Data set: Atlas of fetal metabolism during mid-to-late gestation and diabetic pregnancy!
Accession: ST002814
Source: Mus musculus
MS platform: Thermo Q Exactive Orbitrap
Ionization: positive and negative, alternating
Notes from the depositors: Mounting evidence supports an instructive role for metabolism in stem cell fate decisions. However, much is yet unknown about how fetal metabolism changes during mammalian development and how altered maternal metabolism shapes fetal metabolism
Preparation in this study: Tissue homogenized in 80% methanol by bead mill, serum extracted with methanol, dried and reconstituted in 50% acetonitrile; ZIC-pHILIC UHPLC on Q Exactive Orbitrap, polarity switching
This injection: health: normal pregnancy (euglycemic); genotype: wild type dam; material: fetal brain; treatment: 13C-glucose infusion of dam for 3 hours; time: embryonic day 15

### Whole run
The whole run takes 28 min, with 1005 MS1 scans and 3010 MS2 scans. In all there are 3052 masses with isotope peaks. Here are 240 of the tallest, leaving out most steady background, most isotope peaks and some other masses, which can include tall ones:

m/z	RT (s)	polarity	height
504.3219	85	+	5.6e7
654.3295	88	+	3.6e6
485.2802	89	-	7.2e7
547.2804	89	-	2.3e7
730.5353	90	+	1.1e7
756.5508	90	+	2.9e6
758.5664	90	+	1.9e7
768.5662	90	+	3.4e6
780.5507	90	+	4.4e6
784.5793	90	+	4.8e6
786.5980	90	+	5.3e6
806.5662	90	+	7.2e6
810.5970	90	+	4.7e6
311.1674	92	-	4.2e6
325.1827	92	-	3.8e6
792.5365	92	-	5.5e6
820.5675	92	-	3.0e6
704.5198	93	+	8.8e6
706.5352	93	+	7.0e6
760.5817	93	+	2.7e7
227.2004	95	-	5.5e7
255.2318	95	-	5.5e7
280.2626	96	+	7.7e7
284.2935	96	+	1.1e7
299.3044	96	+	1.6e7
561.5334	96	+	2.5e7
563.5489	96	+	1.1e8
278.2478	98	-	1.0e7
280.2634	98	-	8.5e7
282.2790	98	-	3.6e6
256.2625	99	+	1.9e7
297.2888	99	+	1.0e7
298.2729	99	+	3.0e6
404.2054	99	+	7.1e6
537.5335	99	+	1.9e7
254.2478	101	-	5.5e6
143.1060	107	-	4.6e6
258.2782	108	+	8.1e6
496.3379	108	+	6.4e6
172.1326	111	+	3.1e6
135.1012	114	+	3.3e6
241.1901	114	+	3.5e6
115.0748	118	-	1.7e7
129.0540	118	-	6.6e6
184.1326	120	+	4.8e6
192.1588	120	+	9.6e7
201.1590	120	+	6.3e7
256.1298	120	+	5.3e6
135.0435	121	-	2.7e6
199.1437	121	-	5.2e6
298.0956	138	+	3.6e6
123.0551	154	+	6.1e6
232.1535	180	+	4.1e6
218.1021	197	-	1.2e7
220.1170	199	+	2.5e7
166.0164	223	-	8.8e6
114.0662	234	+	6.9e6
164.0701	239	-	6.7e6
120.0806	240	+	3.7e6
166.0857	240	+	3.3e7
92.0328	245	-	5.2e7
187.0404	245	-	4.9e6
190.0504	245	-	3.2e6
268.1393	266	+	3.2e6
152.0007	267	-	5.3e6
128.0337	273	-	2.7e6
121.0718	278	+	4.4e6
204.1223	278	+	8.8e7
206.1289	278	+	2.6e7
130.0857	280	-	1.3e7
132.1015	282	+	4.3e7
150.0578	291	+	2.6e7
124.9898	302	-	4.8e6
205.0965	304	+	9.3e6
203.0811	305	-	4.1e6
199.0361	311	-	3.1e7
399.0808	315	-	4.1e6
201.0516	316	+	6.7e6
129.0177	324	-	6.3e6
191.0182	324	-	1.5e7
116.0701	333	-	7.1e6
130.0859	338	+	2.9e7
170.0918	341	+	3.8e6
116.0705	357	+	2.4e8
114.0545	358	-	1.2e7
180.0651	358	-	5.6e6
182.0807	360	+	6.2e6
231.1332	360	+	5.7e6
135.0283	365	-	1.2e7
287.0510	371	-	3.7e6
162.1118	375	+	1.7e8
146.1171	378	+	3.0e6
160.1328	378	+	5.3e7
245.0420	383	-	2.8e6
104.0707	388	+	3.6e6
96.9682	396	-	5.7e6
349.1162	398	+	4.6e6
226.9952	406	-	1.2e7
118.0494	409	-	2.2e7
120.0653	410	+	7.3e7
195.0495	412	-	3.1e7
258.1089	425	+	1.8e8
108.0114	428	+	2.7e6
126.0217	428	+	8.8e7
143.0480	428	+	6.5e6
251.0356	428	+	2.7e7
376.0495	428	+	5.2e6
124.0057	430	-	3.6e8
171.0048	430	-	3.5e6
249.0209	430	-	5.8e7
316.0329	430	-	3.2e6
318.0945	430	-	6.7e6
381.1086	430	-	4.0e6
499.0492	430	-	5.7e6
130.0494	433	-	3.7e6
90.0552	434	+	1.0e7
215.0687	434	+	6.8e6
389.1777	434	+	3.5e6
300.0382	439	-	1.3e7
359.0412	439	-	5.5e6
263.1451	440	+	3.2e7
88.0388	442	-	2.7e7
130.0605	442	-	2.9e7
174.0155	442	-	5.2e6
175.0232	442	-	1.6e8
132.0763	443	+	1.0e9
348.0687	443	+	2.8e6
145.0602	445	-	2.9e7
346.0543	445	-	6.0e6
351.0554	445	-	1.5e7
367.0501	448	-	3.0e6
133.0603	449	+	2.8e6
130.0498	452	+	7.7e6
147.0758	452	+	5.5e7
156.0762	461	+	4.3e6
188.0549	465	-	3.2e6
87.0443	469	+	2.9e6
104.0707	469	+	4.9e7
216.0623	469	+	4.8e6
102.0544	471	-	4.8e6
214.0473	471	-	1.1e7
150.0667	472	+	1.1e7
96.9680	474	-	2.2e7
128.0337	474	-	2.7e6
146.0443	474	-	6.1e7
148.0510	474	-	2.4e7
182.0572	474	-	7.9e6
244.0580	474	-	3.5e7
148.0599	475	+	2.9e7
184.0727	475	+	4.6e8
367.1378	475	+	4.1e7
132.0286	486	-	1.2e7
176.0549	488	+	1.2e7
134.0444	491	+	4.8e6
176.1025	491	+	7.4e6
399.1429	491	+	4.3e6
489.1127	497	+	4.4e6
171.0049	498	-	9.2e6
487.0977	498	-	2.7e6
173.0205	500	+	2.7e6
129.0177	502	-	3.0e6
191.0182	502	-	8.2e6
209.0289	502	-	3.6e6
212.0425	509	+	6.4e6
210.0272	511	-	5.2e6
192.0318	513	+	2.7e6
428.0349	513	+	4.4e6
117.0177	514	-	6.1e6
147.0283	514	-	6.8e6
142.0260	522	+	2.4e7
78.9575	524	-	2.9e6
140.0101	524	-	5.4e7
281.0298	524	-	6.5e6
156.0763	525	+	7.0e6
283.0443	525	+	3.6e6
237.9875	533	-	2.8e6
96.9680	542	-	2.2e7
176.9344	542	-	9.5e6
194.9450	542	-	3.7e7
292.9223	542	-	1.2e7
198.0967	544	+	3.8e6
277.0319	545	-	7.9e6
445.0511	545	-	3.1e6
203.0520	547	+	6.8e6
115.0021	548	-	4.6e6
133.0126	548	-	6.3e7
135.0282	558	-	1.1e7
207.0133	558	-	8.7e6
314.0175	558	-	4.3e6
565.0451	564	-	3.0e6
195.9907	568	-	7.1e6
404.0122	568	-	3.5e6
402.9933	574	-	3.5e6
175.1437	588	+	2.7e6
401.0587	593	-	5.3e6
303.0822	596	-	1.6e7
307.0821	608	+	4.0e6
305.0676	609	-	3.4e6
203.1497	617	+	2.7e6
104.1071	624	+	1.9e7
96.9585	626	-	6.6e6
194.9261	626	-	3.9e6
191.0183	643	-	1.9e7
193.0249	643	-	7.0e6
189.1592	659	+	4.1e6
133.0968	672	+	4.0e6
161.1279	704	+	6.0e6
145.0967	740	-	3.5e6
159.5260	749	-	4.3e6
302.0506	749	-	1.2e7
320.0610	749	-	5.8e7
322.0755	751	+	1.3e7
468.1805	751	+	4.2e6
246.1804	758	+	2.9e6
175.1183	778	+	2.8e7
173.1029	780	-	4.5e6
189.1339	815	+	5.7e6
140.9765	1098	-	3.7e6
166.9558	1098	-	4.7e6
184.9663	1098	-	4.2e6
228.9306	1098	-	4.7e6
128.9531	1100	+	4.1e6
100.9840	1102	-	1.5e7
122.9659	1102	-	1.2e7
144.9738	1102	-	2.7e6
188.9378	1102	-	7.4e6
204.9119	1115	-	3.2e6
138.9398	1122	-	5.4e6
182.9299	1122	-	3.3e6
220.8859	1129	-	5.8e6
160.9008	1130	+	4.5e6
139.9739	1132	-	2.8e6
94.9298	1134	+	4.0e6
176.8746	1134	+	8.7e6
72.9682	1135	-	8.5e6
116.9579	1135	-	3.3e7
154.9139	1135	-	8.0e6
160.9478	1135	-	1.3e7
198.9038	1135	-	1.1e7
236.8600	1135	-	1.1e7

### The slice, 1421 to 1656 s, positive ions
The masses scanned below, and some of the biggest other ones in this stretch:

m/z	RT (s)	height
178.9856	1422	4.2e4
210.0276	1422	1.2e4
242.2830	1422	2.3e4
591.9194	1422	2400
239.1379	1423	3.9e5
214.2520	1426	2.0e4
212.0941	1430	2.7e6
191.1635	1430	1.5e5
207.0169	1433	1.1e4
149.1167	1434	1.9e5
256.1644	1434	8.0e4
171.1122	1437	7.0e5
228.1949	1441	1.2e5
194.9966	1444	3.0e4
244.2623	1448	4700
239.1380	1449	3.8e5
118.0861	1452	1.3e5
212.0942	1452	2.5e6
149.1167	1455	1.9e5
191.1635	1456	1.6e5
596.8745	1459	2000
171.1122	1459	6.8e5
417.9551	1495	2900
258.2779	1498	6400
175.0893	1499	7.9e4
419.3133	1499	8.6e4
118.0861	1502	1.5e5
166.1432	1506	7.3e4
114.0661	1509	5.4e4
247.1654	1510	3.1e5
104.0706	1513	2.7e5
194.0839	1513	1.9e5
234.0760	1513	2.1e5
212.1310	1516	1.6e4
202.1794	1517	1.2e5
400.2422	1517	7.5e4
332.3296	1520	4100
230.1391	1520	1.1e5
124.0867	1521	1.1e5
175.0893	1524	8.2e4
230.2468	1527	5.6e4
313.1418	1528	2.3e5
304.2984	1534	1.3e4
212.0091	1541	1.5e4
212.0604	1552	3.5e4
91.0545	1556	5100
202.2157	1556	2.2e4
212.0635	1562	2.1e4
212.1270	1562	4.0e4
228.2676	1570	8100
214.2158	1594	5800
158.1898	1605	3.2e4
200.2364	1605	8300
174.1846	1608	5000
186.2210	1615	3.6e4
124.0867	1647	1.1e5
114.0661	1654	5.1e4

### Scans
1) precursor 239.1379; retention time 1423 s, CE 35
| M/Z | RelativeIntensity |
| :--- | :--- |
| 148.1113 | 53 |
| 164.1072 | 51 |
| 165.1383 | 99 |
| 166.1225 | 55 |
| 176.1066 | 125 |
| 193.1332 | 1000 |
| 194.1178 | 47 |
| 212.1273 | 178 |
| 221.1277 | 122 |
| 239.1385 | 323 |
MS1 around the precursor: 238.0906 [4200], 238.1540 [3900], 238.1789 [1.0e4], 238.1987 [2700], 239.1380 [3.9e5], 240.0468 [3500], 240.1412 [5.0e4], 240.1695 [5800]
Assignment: Composition C12H19N2O3+; not identified further. Class: Carboxylic acids and derivatives.
Candidates for C12H18N2O3 [M+H]+, with the chance of each: O=C(O)C1C2CNCC(C2)C2CCCC(=O)N21, p=0.04 | 2-amino-6-(2-formyl-5-methylpyrrol-1-yl)hexanoic acid, Cc1ccc(C=O)n1CCCCC(N)C(=O)O (in silico), p=0.04 | O=C(O)C1CC2(CN1)CC1(CCCC1)NC2=O, p=0.03 | something else, p=0.89
Fragment ions: 148.1113 C10H14N+ loss of C2H5NO3 | 164.1072 C10H14NO+ loss of C2H5NO2 | 165.1383 C10H17N2+ loss of C2H2O3 | 166.1225 C10H16NO+ loss of C2H3NO2 | 176.1066 C11H14NO+ loss of CH5NO2 | 193.1332 C11H17N2O+ loss of CH2O2 | 194.1178 C11H16NO2+ loss of CH3NO | 212.1273 C11H18NO3+ loss of HCN | 221.1277 C12H17N2O2+ loss of H2O | 239.1385 precursor

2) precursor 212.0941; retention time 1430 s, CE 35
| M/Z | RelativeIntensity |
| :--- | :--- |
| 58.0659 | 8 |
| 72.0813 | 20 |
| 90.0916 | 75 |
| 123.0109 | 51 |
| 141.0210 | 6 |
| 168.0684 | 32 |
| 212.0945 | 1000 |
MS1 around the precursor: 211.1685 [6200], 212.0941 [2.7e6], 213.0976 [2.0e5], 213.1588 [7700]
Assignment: Composition C7H18NO4S+; not identified further.
Fragment ions: 58.0659 C3H8N+ | 72.0813 C4H10N+ | 90.0916 C4H12NO+ | 123.0109 C3H7O3S+ loss of C4H11NO | 141.0210 C3H9O4S+ loss of C4H9N | 168.0684 C5H14NO3S+ loss of C2H4O | 212.0945 precursor

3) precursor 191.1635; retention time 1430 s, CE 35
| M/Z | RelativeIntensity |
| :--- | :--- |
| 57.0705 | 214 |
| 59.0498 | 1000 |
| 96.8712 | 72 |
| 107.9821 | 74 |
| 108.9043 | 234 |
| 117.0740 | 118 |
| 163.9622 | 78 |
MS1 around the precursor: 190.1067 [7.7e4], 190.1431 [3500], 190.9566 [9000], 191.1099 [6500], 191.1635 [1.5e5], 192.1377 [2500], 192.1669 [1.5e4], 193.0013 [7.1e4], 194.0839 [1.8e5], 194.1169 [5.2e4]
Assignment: Ion C10H23O3+, likely [M+H]+ of C10H22O3; structure open.
Candidates for C10H22O3 [M+H]+, with the chance of each: 1-(1-butoxypropan-2-yloxy)propan-2-ol, CCCCOCC(C)OCC(C)O, p=0.19 | 2-(2-butoxypropoxy)propan-1-ol, CCCCOC(C)COC(C)CO, p=0.03 | something else, p=0.78
Fragment ions: 57.0705 C4H9+ | 59.0498 C3H7O+

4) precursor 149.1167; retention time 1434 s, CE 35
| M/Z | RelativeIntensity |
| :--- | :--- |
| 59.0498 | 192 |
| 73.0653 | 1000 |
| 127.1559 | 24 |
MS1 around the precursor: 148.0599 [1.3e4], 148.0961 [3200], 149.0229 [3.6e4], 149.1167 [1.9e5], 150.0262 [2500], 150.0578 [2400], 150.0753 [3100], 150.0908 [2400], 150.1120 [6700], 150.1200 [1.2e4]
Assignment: Composition C7H17O3+; not identified further.
Fragment ions: 59.0498 C3H7O+ loss of C4H10O2 | 73.0653 C4H9O+ loss of C3H8O2

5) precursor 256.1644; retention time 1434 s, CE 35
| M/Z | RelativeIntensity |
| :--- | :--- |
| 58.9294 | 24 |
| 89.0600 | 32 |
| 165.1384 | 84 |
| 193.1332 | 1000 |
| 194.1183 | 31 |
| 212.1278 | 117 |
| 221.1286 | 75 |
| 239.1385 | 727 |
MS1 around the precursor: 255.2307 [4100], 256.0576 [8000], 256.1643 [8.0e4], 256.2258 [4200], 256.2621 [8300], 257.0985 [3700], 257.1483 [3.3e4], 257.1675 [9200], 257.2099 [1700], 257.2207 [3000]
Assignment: Ion C12H22N3O3+, likely [M+NH4]+ of C12H18N2O3; structure open.
Fragment ions: 165.1384 C10H17N2+ loss of C2H5NO3 | 193.1332 C11H17N2O+ loss of CH5NO2 | 212.1278 C11H18NO3+ loss of CH4N2 | 221.1286 C12H17N2O2+ loss of H2O + NH3 | 239.1385 C12H19N2O3+ loss of NH3

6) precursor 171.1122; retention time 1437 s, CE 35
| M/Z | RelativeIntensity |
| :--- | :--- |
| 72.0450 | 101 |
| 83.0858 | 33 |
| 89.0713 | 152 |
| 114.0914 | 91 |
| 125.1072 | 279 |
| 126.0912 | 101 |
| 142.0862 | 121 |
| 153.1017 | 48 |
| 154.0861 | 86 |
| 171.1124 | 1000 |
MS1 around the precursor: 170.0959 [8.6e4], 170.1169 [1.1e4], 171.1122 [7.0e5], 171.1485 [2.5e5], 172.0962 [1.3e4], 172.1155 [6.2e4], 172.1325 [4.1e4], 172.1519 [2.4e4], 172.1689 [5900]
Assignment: Composition C8H15N2O2+; not identified further.
Candidates for C8H14N2O2 [M+H]+, with the chance of each: 1,5-diazecane-2,6-dione, O=C1CCCCNC(=O)CCN1, p=0.10 | something else, p=0.90
Fragment ions: 72.0450 C3H6NO+ loss of C5H9NO | 83.0858 C6H11+ loss of C2H4N2O2 | 89.0713 C3H9N2O+ loss of C5H6O | 114.0914 C6H12NO+ loss of C2H3NO | 125.1072 C7H13N2+ loss of CH2O2 | 126.0912 C7H12NO+ loss of CH3NO | 142.0862 C7H12NO2+ loss of CH3N | 153.1017 C8H13N2O+ loss of H2O | 154.0861 C8H12NO2+ loss of NH3 | 171.1124 precursor

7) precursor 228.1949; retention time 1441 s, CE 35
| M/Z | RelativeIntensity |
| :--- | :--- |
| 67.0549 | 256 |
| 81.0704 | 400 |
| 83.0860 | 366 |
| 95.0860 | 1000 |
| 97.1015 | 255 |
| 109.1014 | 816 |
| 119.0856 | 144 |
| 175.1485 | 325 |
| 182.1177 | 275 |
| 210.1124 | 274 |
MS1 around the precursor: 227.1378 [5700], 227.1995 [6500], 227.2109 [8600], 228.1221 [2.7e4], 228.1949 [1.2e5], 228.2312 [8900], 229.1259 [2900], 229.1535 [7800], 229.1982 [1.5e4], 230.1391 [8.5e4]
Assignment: Composition C13H26NO2+; not identified further.
Fragment ions: 67.0549 C5H7+ | 81.0704 C6H9+ | 83.0860 C6H11+ | 95.0860 C7H11+ | 97.1015 C7H13+ | 109.1014 C8H13+ | 119.0856 C9H11+ | 175.1485 C13H19+ loss of 2 H2O + NH3

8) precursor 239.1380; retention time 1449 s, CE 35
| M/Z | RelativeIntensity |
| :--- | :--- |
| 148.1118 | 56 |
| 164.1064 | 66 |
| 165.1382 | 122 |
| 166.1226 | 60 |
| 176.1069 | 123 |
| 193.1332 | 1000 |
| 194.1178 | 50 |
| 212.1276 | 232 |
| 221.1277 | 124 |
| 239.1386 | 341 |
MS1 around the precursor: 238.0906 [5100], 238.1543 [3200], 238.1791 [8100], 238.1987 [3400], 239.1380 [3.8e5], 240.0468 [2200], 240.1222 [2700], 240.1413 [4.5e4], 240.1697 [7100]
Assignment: Composition C12H19N2O3+; not identified further.
Candidates for C12H18N2O3 [M+H]+, with the chance of each: O=C(O)C1C2CNCC(C2)C2CCCC(=O)N21, p=0.04 | 2-amino-6-(2-formyl-5-methylpyrrol-1-yl)hexanoic acid, Cc1ccc(C=O)n1CCCCC(N)C(=O)O (in silico), p=0.04 | O=C(O)C1CC2(CN1)CC1(CCCC1)NC2=O, p=0.03 | something else, p=0.89
Fragment ions: 148.1118 C10H14N+ loss of C2H5NO3 | 164.1064 C10H14NO+ loss of C2H5NO2 | 165.1382 C10H17N2+ loss of C2H2O3 | 166.1226 C10H16NO+ loss of C2H3NO2 | 176.1069 C11H14NO+ loss of CH5NO2 | 193.1332 C11H17N2O+ loss of CH2O2 | 194.1178 C11H16NO2+ loss of CH3NO | 212.1276 C11H18NO3+ loss of HCN | 221.1277 C12H17N2O2+ loss of H2O | 239.1386 precursor

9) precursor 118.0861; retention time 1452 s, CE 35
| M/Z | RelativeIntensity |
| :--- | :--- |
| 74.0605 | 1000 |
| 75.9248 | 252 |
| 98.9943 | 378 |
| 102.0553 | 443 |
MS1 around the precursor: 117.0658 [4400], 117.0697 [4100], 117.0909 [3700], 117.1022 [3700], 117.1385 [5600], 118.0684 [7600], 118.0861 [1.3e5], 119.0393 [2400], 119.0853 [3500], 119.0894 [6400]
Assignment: Composition C5H12NO2+; not identified further.
Fragment ions: 74.0605 C3H8NO+ loss of C2H4O | 102.0553 C4H8NO2+ loss of CH4

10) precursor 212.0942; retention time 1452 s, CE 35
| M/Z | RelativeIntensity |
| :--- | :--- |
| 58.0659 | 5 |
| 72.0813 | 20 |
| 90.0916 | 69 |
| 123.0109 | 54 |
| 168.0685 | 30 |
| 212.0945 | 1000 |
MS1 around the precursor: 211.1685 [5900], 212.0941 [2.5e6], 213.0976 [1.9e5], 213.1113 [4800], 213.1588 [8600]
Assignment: Composition C7H18NO4S+; not identified further.
Fragment ions: 58.0659 C3H8N+ | 72.0813 C4H10N+ | 90.0916 C4H12NO+ | 123.0109 C3H7O3S+ loss of C4H11NO | 168.0685 C5H14NO3S+ loss of C2H4O | 212.0945 precursor

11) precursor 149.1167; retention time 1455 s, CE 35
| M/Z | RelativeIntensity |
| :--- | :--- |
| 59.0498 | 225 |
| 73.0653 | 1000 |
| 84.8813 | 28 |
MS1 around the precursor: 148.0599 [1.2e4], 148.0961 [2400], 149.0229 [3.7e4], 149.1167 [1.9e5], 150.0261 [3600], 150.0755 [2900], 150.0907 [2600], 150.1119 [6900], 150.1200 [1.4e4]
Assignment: Composition C7H17O3+; not identified further.
Fragment ions: 59.0498 C3H7O+ loss of C4H10O2 | 73.0653 C4H9O+ loss of C3H8O2

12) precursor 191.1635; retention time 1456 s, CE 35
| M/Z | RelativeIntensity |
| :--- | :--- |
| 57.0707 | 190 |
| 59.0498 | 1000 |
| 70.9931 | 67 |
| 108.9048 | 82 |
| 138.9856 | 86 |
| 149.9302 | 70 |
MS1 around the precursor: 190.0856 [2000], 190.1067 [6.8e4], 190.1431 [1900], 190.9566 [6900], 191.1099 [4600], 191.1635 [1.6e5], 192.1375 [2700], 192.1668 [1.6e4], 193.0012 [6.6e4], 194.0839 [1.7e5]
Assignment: Ion C10H23O3+, likely [M+H]+ of C10H22O3; structure open. Class: Organooxygen compounds.
Candidates for C10H22O3 [M+H]+, with the chance of each: 1-(1-butoxypropan-2-yloxy)propan-2-ol, CCCCOCC(C)OCC(C)O, p=0.19 | 2-(2-butoxypropoxy)propan-1-ol, CCCCOC(C)COC(C)CO, p=0.03 | something else, p=0.78
Fragment ions: 57.0707 C4H9+ | 59.0498 C3H7O+

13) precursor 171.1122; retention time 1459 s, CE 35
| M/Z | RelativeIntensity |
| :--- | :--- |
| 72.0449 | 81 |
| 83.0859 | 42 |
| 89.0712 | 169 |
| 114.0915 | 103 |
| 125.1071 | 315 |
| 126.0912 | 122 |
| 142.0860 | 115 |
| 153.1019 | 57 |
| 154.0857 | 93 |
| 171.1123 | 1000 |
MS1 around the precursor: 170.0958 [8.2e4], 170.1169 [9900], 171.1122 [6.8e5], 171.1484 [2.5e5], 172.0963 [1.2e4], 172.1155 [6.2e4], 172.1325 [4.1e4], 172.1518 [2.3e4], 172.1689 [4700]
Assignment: Composition C8H15N2O2+; not identified further.
Candidates for C8H14N2O2 [M+H]+, with the chance of each: 1,5-diazecane-2,6-dione, O=C1CCCCNC(=O)CCN1, p=0.10 | something else, p=0.90
Fragment ions: 72.0449 C3H6NO+ loss of C5H9NO | 83.0859 C6H11+ loss of C2H4N2O2 | 89.0712 C3H9N2O+ loss of C5H6O | 114.0915 C6H12NO+ loss of C2H3NO | 125.1071 C7H13N2+ loss of CH2O2 | 126.0912 C7H12NO+ loss of CH3NO | 142.0860 C7H12NO2+ loss of CH3N | 153.1019 C8H13N2O+ loss of H2O | 154.0857 C8H12NO2+ loss of NH3 | 171.1123 precursor

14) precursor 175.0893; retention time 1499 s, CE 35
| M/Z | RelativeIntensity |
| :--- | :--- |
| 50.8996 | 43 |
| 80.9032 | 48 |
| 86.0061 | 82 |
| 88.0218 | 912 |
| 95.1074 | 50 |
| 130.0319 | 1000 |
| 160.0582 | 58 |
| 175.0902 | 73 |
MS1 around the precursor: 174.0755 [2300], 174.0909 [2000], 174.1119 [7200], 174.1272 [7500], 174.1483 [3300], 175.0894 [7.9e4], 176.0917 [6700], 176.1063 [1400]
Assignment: [M+H]+ of C7H14N2OS; best candidate, uncertain: N,N-dimethylmorpholine-4-carbothioamide, CN(C)C(=S)N1CCOCC1.
Candidates for C7H14N2OS [M+H]+, with the chance of each: N,N-dimethylmorpholine-4-carbothioamide, CN(C)C(=S)N1CCOCC1, p=0.58 | something else, p=0.42
Fragment ions: 86.0061 C3H4NS+ loss of C4H11NO | 88.0218 C3H6NS+ loss of C4H9NO | 130.0319 C5H8NOS+ loss of C2H7N | 175.0902 precursor

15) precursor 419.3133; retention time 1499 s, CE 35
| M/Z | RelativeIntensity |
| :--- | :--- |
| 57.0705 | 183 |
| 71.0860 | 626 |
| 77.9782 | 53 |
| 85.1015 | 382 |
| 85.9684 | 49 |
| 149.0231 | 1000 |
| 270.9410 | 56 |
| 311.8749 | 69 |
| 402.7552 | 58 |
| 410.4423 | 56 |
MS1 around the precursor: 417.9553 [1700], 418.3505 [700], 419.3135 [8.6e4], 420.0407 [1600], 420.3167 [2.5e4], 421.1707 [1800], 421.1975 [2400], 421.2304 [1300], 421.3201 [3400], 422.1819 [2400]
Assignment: Ion C26H43O4+, likely [M+H]+ of C26H42O4; structure open.
Fragment ions: 57.0705 C4H9+ | 71.0860 C5H11+ | 85.1015 C6H13+ | 149.0231 C8H5O3+

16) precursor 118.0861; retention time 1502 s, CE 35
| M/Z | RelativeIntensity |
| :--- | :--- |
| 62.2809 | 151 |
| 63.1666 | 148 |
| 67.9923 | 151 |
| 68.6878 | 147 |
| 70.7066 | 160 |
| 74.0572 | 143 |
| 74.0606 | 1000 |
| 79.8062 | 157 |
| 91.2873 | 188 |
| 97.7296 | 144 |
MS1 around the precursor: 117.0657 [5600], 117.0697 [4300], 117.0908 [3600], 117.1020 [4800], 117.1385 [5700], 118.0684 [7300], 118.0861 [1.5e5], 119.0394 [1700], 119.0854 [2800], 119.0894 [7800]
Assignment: Composition C5H12NO2+; not identified further. This scan alone may not settle the call. Much of the strong signal is not assigned to this ion.

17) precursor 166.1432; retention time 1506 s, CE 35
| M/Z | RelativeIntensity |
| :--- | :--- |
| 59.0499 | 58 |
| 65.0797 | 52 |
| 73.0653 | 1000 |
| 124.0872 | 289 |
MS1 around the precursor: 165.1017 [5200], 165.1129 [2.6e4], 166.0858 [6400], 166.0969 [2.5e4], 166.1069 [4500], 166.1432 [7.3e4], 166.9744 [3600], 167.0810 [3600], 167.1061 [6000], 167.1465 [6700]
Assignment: Ion C7H20NO3+, likely [M+NH4]+ of C7H16O3; structure open. Class: Organooxygen compounds.
Fragment ions: 59.0499 C3H7O+ | 73.0653 C4H9O+

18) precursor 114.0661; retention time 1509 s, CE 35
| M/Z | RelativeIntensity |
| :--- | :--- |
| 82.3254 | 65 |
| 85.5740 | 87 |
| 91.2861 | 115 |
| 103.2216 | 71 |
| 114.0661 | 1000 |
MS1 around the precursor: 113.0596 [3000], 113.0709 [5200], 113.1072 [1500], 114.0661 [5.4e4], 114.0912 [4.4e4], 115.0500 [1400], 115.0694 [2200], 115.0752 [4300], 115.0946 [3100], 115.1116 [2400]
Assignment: Best ion formula, uncertain: C4H8N3O+. This scan alone may not settle the call.

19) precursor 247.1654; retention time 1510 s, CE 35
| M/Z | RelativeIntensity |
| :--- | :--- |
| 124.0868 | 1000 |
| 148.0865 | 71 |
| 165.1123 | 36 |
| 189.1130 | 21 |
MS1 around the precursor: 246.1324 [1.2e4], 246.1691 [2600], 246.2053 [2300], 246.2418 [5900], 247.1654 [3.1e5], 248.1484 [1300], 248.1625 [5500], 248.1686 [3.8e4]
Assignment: Best ion formula, uncertain: C12H19N6+.
Fragment ions: 124.0868 C6H10N3+ | 148.0865 C8H10N3+ loss of C4H9N3

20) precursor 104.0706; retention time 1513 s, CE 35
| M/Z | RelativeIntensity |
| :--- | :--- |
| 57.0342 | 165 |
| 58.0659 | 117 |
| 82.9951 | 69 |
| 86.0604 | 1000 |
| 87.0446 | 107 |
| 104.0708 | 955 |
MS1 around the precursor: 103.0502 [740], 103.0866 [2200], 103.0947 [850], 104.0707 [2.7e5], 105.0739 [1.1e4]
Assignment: [M+H]+ of C4H9NO2; best candidate, uncertain: 3-aminoisobutanoic acid, CC(CN)C(=O)O.
Candidates for C4H9NO2 [M+H]+, with the chance of each: 3-aminoisobutanoic acid, CC(CN)C(=O)O, p=0.62 | something else, p=0.38
Fragment ions: 57.0342 C3H5O+ loss of CH5NO | 58.0659 C3H8N+ loss of CH2O2 | 86.0604 C4H8NO+ loss of H2O | 87.0446 C4H7O2+ loss of NH3 | 104.0708 precursor

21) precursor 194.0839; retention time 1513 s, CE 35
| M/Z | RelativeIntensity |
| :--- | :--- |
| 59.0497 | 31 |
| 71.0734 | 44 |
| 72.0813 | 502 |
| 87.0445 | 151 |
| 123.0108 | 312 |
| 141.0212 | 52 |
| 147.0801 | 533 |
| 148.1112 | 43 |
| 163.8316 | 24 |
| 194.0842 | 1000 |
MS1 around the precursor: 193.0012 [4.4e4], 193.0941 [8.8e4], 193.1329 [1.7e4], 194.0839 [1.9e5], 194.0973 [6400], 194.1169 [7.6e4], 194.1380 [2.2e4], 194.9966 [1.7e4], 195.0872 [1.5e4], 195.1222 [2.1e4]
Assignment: Ion C7H16NO3S+, likely [M+H-H2O]+ of C7H17NO4S; structure open. This scan alone may not settle the call.
Candidates for C7H17NO4S [M+H-H2O]+, with the chance of each: 3-[2-hydroxypropyl(methyl)amino]propane-1-sulfonic acid, CC(O)CN(C)CCCS(=O)(=O)O, p=0.32 | something else, p=0.68
Fragment ions: 59.0497 C3H7O+ | 72.0813 C4H10N+ | 87.0445 C4H7O2+ | 123.0108 C3H7O3S+ loss of C4H9N | 194.0842 precursor

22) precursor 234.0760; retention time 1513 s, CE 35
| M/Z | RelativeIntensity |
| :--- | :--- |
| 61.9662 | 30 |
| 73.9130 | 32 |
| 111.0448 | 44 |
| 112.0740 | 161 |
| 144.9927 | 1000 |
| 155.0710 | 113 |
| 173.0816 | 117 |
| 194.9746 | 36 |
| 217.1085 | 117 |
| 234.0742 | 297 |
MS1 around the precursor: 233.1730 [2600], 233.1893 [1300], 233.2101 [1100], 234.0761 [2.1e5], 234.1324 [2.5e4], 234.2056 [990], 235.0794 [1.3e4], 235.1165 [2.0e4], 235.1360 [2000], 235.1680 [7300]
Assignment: [M+Na]+ of C7H17NO4S; best candidate, uncertain: C[N+](C)(CCO)CCCS(=O)(=O)[O-].
Candidates for C7H17NO4S [M+Na]+, with the chance of each: C[N+](C)(CCO)CCCS(=O)(=O)[O-], p=0.59 | something else, p=0.41
Fragment ions: 111.0448 C6H7O2+ | 112.0740 C4H11NNaO+ | 144.9927 C3H6NaO3S+ loss of C4H11NO | 234.0742 precursor

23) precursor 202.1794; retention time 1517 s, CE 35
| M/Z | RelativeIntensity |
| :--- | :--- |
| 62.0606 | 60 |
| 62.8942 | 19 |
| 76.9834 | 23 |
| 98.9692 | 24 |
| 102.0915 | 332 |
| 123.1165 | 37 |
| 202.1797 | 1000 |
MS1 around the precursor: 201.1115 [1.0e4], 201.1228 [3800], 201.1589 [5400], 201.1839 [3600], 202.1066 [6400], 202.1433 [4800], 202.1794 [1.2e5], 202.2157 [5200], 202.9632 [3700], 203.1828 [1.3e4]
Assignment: Likely 4-Hydroxy-1-(2-hydroxyethyl)-2,2,6,6-tetramethylpiperidine, CC1(C)CC(O)CC(C)(C)N1CCO (C11H23NO2, [M+H]+).
Candidates for C11H23NO2 [M+H]+, with the chance of each: 4-Hydroxy-1-(2-hydroxyethyl)-2,2,6,6-tetramethylpiperidine, CC1(C)CC(O)CC(C)(C)N1CCO, p=0.77 | 1-(2-hydroxyethyl)-2,2,5,6-tetramethylpiperidin-4-ol, CC1C(O)CC(C)(C)N(CCO)C1C, p=0.04 | 1-(2-hydroxyethyl)-2,2,5,5-tetramethylpiperidin-4-ol, CC1(C)CN(CCO)C(C)(C)CC1O, p=0.04 | something else, p=0.15
Fragment ions: 62.0606 C2H8NO+ | 102.0915 C5H12NO+ | 123.1165 C9H15+ | 202.1797 precursor

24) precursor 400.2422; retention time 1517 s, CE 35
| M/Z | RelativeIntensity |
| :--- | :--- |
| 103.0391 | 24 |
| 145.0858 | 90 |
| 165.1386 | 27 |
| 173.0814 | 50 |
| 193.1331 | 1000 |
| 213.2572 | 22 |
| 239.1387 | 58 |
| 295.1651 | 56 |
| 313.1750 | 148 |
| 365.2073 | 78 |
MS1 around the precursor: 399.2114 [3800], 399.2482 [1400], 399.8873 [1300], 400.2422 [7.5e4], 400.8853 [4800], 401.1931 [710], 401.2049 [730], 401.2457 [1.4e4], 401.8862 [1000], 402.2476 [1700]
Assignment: Ranked ion formulas (unconfirmed): C19H34N3O6+, score 0.84. If right, neutral C19H33N3O6, [M+H]+. If C19H34N3O6+: assigned product ions: 365.2073 C19H29N2O5+, 313.1750 C15H25N2O5+, 295.1651 C15H23N2O4+, 239.1387 C12H19N2O3+, 193.1331 C11H17N2O+, 173.0814 C8H13O4+, 145.0858 C7H13O3+. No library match.

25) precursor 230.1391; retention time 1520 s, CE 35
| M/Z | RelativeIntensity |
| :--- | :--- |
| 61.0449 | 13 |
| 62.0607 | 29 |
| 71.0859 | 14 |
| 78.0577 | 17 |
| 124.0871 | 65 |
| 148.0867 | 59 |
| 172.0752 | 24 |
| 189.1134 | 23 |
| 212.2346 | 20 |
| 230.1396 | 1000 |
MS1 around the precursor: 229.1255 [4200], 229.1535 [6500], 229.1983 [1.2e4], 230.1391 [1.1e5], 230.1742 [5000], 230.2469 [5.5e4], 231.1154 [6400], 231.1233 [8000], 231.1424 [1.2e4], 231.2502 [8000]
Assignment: Composition C12H16N5+; not identified further. This scan alone may not settle the call.
Fragment ions: 71.0859 C5H11+ | 124.0871 C6H10N3+ | 148.0867 C8H10N3+ loss of C4H6N2 | 189.1134 C10H13N4+ loss of C2H3N | 230.1396 precursor

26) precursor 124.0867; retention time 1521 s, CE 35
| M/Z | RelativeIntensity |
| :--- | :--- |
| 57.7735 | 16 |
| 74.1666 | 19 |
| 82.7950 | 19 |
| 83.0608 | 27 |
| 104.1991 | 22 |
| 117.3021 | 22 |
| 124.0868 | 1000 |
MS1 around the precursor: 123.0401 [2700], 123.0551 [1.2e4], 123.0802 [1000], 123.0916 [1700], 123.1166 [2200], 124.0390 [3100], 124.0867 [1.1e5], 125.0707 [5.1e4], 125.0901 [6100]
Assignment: Composition C6H10N3+; not identified further. This scan alone may not settle the call.

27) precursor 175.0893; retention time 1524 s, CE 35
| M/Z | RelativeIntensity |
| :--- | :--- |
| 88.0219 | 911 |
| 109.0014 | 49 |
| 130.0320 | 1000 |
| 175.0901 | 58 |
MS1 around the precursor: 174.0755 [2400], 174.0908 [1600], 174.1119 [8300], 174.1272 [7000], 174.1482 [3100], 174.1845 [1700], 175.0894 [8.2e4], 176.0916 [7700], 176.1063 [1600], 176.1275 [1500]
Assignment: [M+H]+ of C7H14N2OS; best candidate, uncertain: N,N-dimethylmorpholine-4-carbothioamide, CN(C)C(=S)N1CCOCC1. This scan alone may not settle the call.
Candidates for C7H14N2OS [M+H]+, with the chance of each: N,N-dimethylmorpholine-4-carbothioamide, CN(C)C(=S)N1CCOCC1, p=0.55 | something else, p=0.45
Fragment ions: 88.0219 C3H6NS+ loss of C4H9NO | 130.0320 C5H8NOS+ loss of C2H7N | 175.0901 precursor

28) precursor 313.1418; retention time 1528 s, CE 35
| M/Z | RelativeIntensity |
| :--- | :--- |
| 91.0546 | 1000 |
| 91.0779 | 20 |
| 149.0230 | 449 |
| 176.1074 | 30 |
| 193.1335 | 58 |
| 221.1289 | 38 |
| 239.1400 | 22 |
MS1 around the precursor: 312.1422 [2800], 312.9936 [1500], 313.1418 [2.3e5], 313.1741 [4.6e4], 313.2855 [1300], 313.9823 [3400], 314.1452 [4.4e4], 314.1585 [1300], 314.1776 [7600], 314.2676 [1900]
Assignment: Likely Benzyl butyl phthalate, CCCCOC(=O)c1ccccc1C(=O)OCc1ccccc1 or a close isomer (C19H20O4, [M+H]+).
Fragment ions: 91.0546 C7H7+ | 149.0230 C8H5O3+

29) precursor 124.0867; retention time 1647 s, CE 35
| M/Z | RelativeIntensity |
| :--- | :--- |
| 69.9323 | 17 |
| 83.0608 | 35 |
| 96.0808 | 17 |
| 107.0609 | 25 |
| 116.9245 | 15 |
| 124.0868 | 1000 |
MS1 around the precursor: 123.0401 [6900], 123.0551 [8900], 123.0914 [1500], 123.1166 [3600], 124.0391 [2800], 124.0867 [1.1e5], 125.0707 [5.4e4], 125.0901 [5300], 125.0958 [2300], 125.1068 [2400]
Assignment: Composition C6H10N3+; not identified further.
Fragment ions: 83.0608 C4H7N2+ loss of C2H3N | 107.0609 C6H7N2+ loss of NH3 | 124.0868 precursor

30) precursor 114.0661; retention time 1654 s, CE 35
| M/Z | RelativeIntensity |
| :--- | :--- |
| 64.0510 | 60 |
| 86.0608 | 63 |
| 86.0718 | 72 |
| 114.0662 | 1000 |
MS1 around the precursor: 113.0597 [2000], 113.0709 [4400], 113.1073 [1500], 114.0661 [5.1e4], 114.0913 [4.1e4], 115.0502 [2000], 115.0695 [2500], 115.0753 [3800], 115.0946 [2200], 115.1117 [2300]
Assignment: Composition C4H8N3O+; not identified further.
Candidates, with the chance of each: Creatinine, CN1CC(=O)NC1=N as [M+H]+, p=0.27 | Creatine, CN(CC(=O)O)C(=N)N as [M+H-H2O]+, p=0.05 | something else, p=0.68
Fragment ions: 86.0718 C3H8N3+ loss of CO | 114.0662 precursor

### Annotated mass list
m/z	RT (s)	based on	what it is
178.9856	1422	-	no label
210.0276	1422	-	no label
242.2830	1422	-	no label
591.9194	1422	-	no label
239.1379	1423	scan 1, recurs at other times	C12H19N2O3+ (perhaps background, or a peak's tail)
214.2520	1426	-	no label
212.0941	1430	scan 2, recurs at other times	C7H18NO4S+ (perhaps background, or a peak's tail)
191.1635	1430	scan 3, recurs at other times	probably C10H22O3 [M+H]+ (perhaps background, or a peak's tail)
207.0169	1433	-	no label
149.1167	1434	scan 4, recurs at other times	C7H17O3+ (perhaps background, or a peak's tail)
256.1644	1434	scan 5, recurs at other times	probably C12H18N2O3 [M+NH4]+ (perhaps background, or a peak's tail)
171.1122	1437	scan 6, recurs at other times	C8H15N2O2+ (perhaps background, or a peak's tail)
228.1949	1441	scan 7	C13H26NO2+
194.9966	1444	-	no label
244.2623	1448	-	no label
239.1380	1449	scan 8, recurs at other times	C12H19N2O3+ (perhaps background, or a peak's tail)
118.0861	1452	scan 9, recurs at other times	C5H12NO2+ (perhaps background, or a peak's tail)
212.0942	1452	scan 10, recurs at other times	C7H18NO4S+ (perhaps background, or a peak's tail)
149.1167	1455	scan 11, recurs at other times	C7H17O3+ (perhaps background, or a peak's tail)
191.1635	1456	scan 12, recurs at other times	probably C10H22O3 [M+H]+ (perhaps background, or a peak's tail)
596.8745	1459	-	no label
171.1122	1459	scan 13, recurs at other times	C8H15N2O2+ (perhaps background, or a peak's tail)
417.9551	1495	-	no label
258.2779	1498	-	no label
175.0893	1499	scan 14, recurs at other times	tentatively N,N-dimethylmorpholine-4-carbothioamide, C7H14N2OS [M+H]+ (perhaps background, or a peak's tail)
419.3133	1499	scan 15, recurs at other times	probably C26H42O4 [M+H]+ (perhaps background, or a peak's tail)
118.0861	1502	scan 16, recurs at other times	probably C5H12NO2+ (the spectrum may be mixed) (perhaps background, or a peak's tail)
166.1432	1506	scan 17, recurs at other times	probably C7H16O3 [M+NH4]+ (perhaps background, or a peak's tail)
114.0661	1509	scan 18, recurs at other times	tentatively C4H8N3O+ (perhaps background, or a peak's tail)
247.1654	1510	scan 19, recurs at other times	tentatively C12H19N6+ (perhaps background, or a peak's tail)
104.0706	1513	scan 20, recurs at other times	tentatively 3-aminoisobutanoic acid, C4H9NO2 [M+H]+ (perhaps background, or a peak's tail)
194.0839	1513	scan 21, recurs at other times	probably C7H17NO4S [M+H-H2O]+ (perhaps background, or a peak's tail)
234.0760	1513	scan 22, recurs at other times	tentatively C[N+](C)(CCO)CCCS(=O)(=O)[O-], C7H17NO4S [M+Na]+, usually a lab contaminant (perhaps background, or a peak's tail)
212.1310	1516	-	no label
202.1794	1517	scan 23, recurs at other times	likely 4-Hydroxy-1-(2-hydroxyethyl)-2,2,6,6-tetramethylpiperidine, C11H23NO2 [M+H]+, usually a lab contaminant (perhaps background, or a peak's tail)
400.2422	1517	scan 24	no label
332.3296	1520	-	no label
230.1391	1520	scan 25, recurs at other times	probably C12H16N5+ (perhaps background, or a peak's tail)
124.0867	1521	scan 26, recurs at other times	probably C6H10N3+ (perhaps background, or a peak's tail)
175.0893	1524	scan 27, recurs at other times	tentatively N,N-dimethylmorpholine-4-carbothioamide, C7H14N2OS [M+H]+ (perhaps background, or a peak's tail)
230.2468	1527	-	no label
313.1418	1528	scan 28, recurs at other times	likely Benzyl butyl phthalate or an isomer, C19H20O4 [M+H]+, usually a lab contaminant (perhaps background, or a peak's tail)
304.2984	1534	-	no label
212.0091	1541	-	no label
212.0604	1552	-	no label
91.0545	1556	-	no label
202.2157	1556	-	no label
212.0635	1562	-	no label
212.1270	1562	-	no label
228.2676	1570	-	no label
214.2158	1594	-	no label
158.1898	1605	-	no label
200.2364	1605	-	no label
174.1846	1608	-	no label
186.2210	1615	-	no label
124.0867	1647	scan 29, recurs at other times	C6H10N3+ (perhaps background, or a peak's tail)
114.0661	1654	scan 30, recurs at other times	C4H8N3O+ (perhaps background, or a peak's tail)